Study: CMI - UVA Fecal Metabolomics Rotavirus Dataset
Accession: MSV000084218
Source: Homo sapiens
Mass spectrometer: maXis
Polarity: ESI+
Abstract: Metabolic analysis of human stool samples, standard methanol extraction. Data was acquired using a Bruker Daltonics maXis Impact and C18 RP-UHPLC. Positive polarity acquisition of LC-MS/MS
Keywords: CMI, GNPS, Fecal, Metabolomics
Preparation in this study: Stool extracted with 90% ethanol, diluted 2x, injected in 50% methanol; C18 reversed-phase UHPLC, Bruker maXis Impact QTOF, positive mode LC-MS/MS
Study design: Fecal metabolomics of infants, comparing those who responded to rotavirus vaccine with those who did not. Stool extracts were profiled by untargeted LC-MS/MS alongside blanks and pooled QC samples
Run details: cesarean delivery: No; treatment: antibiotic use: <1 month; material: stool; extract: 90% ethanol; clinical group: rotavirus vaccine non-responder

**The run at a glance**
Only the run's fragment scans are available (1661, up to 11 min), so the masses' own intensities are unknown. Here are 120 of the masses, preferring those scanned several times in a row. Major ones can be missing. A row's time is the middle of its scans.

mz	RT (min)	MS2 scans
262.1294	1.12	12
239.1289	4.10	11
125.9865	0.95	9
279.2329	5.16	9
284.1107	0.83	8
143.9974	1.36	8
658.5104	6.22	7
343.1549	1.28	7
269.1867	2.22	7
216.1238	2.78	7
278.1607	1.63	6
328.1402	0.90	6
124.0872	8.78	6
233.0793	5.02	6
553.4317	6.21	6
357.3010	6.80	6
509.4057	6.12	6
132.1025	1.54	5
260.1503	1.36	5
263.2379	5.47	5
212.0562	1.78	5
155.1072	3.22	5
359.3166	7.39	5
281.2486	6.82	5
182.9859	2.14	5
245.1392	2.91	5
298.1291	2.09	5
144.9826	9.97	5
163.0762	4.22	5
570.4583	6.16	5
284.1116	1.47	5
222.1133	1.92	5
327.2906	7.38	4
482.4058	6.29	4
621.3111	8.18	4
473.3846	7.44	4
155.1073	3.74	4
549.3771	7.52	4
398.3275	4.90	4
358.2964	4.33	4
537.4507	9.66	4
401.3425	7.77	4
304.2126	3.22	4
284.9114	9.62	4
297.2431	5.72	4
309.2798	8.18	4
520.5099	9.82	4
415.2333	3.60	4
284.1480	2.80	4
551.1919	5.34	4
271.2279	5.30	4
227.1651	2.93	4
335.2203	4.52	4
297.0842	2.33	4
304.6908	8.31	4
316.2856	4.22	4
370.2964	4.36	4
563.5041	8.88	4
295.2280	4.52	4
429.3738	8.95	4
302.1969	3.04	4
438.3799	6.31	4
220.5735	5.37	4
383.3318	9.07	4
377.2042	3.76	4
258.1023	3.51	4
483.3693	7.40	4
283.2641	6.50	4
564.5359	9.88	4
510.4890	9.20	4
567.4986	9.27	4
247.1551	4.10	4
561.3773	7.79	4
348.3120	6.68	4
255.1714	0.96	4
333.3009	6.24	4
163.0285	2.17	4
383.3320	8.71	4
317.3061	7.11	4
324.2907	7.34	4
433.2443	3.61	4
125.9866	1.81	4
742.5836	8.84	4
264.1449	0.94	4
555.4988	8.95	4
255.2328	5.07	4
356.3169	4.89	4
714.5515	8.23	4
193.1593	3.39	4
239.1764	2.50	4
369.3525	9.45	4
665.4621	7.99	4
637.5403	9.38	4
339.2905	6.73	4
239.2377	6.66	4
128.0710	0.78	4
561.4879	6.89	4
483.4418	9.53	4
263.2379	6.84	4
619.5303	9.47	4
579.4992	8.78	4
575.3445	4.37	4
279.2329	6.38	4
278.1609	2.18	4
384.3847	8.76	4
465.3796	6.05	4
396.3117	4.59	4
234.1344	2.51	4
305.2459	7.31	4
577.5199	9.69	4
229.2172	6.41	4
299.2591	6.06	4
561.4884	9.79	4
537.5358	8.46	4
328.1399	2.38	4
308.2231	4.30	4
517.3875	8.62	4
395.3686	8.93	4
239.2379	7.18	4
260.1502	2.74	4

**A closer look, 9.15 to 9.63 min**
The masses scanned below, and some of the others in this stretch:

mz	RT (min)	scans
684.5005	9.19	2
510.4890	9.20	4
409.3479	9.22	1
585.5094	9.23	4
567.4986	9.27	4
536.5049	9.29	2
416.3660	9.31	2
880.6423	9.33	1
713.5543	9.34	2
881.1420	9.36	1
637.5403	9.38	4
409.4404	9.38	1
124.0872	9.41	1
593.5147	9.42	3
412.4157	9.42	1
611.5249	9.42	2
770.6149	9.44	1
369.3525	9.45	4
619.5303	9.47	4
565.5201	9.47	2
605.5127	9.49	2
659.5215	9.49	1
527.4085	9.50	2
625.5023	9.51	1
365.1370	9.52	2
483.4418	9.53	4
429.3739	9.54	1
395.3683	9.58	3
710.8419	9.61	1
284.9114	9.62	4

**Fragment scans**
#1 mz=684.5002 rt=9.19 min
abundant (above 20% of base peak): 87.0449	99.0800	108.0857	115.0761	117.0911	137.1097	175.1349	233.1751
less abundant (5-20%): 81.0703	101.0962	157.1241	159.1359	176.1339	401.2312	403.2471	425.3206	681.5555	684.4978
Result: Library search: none. No formula scored well. Small ions: 117.0911 C6H13O2+, 115.0761 C6H11O2+, 101.0962 C6H13O+, 87.0449 C4H7O2+, 81.0703 C6H9+.

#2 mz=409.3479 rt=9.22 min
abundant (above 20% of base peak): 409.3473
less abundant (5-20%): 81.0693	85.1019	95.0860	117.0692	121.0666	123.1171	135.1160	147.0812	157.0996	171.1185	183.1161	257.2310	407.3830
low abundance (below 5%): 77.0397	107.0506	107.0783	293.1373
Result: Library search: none. No formula scored well. Small ions: 123.1171 C9H15+, 95.0860 C7H11+, 85.1019 C6H13+, 81.0693 C6H9+.

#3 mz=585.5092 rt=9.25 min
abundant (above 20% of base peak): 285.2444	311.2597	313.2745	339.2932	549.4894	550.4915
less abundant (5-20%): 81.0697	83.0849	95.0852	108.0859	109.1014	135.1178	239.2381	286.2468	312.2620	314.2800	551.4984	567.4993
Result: Tentative composition C35H69O6+.
Fragment ions:
81.0697 C6H9+
83.0849 C6H11+
95.0852 C7H11+
109.1014 C8H13+
135.1178 C10H15+
239.2381 C16H31O+
311.2597 C19H35O3+
313.2745 C19H37O3+
549.4894 C35H65O4+
567.4993 C35H67O5+

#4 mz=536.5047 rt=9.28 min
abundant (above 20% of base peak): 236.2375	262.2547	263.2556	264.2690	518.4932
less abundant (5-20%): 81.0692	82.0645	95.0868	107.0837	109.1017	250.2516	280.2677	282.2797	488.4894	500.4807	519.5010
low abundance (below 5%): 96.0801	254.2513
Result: Ion formula C34H66NO3+; adduct and structure open.

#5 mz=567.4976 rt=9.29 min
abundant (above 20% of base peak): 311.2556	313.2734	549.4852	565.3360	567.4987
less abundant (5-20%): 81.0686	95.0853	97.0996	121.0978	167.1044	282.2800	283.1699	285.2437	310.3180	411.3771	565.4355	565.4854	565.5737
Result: Ion formula C35H67O5+; adduct and structure open. This scan alone may not settle the call.

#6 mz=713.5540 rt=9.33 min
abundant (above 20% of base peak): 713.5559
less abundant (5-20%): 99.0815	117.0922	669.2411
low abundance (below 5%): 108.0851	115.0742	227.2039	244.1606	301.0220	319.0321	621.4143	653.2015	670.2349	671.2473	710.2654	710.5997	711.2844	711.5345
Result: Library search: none. No formula scored well.

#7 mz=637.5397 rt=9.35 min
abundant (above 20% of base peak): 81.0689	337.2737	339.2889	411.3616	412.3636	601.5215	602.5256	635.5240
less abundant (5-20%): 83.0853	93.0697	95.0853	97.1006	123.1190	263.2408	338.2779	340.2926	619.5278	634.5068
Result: Tentative composition C39H73O6+.
Fragment ions:
83.0853 C6H11+
93.0697 C7H9+
95.0853 C7H11+
97.1006 C7H13+
337.2737 C21H37O3+
339.2889 C21H39O3+
601.5215 C39H69O4+
619.5278 C39H71O5+

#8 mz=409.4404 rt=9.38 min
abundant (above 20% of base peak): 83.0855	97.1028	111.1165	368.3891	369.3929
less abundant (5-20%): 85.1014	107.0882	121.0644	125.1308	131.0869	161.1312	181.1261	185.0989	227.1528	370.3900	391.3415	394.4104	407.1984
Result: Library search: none. No formula scored well. Small ions: 111.1165 C8H15+, 85.1014 C6H13+, 83.0855 C6H11+.

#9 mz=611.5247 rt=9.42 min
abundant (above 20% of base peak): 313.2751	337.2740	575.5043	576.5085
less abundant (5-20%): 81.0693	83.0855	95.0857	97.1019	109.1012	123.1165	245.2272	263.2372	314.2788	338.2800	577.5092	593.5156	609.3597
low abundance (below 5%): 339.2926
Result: C37H71O6+; most likely C37H70O6 as [M+H]+. No structure assigned.
Fragment ions:
81.0693 C6H9+
83.0855 C6H11+
95.0857 C7H11+
97.1019 C7H13+
109.1012 C8H13+
123.1165 C9H15+
245.2272 C18H29+
263.2372 C18H31O+
313.2751 C19H37O3+
337.2740 C21H37O3+
575.5043 C37H67O4+
593.5156 C37H69O5+

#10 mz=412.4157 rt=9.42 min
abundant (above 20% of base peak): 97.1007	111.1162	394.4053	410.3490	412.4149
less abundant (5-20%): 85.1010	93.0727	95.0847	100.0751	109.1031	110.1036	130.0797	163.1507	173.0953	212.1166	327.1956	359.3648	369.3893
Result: Tentative composition C26H54NO2+.
Fragment ions:
85.1010 C6H13+
95.0847 C7H11+
97.1007 C7H13+
100.0751 C5H10NO+
111.1162 C8H15+
394.4053 C26H52NO+
412.4149 C26H54NO2+ precursor

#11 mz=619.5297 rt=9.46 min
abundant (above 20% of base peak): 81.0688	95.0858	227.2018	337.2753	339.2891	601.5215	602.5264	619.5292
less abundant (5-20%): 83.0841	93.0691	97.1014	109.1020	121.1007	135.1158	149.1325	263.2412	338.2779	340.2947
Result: Tentative composition C39H71O5+.
Fragment ions:
93.0691 C7H9+
95.0858 C7H11+
97.1014 C7H13+
109.1020 C8H13+
121.1007 C9H13+
149.1325 C11H17+
227.2018 C14H27O2+
337.2753 C21H37O3+
339.2891 C21H39O3+
601.5215 C39H69O4+
619.5292 C39H71O5+ precursor

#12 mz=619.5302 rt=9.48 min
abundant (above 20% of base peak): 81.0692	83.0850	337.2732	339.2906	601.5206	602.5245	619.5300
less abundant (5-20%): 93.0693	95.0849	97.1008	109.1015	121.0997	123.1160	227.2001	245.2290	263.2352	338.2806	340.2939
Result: Tentative composition C39H71O5+.
Fragment ions:
81.0692 C6H9+
83.0850 C6H11+
93.0693 C7H9+
95.0849 C7H11+
97.1008 C7H13+
109.1015 C8H13+
227.2001 C14H27O2+
337.2732 C21H37O3+
339.2906 C21H39O3+
601.5206 C39H69O4+
619.5300 C39H71O5+ precursor

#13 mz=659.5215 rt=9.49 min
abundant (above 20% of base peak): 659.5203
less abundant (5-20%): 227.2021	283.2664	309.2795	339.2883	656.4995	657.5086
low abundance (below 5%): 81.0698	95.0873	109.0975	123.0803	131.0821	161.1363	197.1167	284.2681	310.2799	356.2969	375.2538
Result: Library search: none. No formula scored well. Small ions: 131.0821 C5H11N2O2+, 81.0698 C6H9+.

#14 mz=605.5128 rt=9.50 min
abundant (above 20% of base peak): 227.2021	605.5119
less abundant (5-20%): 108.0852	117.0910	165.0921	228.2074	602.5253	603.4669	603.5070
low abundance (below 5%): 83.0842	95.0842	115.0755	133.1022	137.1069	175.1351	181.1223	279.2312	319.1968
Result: Ion formula C36H70NaO5+; adduct and structure open. Another ion of the same compound would help confirm this.

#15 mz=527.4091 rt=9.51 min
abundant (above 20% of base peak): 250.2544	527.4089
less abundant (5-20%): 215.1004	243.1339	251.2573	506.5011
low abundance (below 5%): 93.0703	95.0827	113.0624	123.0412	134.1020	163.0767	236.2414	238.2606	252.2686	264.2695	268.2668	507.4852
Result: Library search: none. No formula scored well. Small ions: 93.0703 C7H9+.

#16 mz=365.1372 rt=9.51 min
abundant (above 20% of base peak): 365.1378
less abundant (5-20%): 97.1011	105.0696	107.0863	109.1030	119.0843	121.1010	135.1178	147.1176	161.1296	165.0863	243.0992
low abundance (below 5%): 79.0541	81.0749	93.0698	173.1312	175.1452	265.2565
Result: C20H22NaO5+; most likely C20H22O5 as [M+Na]+. No structure assigned.

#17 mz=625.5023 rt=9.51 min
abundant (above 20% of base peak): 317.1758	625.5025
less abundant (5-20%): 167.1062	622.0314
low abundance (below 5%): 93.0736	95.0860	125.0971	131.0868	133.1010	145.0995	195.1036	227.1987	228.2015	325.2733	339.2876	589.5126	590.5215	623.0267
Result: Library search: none. No formula scored well. Small ions: 133.1010 C10H13+, 95.0860 C7H11+.

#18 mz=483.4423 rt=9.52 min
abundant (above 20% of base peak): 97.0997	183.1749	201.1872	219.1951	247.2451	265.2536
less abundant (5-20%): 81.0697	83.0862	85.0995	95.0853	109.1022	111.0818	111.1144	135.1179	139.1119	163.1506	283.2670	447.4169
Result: C30H59O4+; most likely C30H58O4 as [M+H]+. No structure assigned. This scan alone may not settle the call.
Fragment ions:
81.0697 C6H9+
83.0862 C6H11+
95.0853 C7H11+
109.1022 C8H13+
135.1179 C10H15+
139.1119 C9H15O+
183.1749 C12H23O+
219.1951 C12H27O3+
265.2536 C18H33O+
Chance of each structure for C30H58O4 [M+H]+:
4-dodecanoyloxyoctadecanoic acid, CCCCCCCCCCCCCCC(CCC(=O)O)OC(=O)CCCCCCCCCCC, p=15%
5-dodecanoyloxyoctadecanoic acid, CCCCCCCCCCCCCC(CCCC(=O)O)OC(=O)CCCCCCCCCCC, p=8%
FAHFA 30:0, CCCCCCCCCCCC(=O)OC(CCCCCCCCC)CCCCCCCC(=O)O, p=6%
8-dodecanoyloxyoctadecanoic acid, CCCCCCCCCCCC(=O)OC(CCCCCCCCCC)CCCCCCC(=O)O, p=4%
10-dodecanoyloxyoctadecanoic acid, CCCCCCCCCCCC(=O)OC(CCCCCCCC)CCCCCCCCC(=O)O, p=3%
none of these, p=64%

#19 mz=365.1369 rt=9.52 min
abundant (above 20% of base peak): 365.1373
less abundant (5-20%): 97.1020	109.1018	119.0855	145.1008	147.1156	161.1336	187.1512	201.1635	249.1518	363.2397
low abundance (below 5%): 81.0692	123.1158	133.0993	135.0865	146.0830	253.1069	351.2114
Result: Tentative composition C20H22NaO5+.

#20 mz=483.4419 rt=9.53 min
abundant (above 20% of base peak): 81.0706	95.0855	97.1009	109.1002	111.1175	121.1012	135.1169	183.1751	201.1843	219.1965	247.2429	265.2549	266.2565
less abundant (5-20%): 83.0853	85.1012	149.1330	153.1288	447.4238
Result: Ion formula C30H59O4+; adduct and structure open. Class: Fatty Acyls.
Fragment ions:
81.0706 C6H9+
83.0853 C6H11+
85.1012 C6H13+
95.0855 C7H11+
97.1009 C7H13+
111.1175 C8H15+
121.1012 C9H13+
135.1169 C10H15+
149.1330 C11H17+
183.1751 C12H23O+
201.1843 C12H25O2+
219.1965 C12H27O3+
247.2429 C18H31+

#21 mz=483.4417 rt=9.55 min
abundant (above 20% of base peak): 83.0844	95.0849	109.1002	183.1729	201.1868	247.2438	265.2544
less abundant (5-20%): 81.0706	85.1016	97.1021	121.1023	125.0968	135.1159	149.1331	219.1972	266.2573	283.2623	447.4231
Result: Tentative composition C30H59O4+. This scan alone may not settle the call.

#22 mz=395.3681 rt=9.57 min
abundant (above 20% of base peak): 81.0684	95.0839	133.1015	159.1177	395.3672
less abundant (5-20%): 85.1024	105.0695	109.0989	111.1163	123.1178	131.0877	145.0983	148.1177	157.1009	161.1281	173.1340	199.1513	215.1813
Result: Ion formula C29H47+; adduct and structure open.

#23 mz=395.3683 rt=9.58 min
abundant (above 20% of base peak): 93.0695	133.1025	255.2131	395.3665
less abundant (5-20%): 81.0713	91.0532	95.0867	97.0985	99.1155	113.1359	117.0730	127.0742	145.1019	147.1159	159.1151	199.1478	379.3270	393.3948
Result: Tentative composition C29H47+.

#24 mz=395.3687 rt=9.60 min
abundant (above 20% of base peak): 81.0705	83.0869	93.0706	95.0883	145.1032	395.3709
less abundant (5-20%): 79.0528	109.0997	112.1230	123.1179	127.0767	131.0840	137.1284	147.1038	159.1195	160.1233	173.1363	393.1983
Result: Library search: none. No formula scored well. Small ions: 93.0706 C7H9+, 81.0705 C6H9+.

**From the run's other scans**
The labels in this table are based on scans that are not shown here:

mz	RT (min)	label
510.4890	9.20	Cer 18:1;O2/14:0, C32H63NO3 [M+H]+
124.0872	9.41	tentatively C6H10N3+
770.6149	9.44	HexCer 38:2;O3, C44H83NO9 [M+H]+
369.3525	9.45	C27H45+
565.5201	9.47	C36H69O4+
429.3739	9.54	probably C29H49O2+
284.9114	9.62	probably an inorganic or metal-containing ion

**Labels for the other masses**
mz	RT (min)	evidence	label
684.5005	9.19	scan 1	unknown
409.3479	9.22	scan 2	unknown
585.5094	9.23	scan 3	tentatively C35H69O6+
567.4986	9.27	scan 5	probably C35H67O5+
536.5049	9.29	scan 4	probably C34H66NO3+
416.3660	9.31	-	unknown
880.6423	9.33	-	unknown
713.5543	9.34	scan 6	unknown
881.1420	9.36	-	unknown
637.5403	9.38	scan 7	tentatively C39H73O6+
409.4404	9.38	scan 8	unknown
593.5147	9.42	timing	probably [M+H-H2O]+ of the molecule that gives 611.5249 (C37H70O6)
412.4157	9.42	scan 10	tentatively C26H54NO2+
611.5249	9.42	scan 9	probably C37H70O6 [M+H]+
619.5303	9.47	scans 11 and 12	tentatively C39H71O5+
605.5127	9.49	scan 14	probably C36H70NaO5+
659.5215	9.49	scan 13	unknown
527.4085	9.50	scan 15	unknown
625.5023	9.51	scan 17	unknown
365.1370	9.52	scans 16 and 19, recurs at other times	probably C20H22O5 [M+Na]+ (perhaps background, or a peak's tail)
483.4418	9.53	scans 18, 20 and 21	probably C30H58O4 [M+H]+
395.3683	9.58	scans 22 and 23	probably C29H47+
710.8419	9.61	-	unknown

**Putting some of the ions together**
- At 9.42 min, 2 masses probably come from one molecule, C37H70O6: 611.5249 [M+H]+ and 593.5147 [M+H-H2O]+.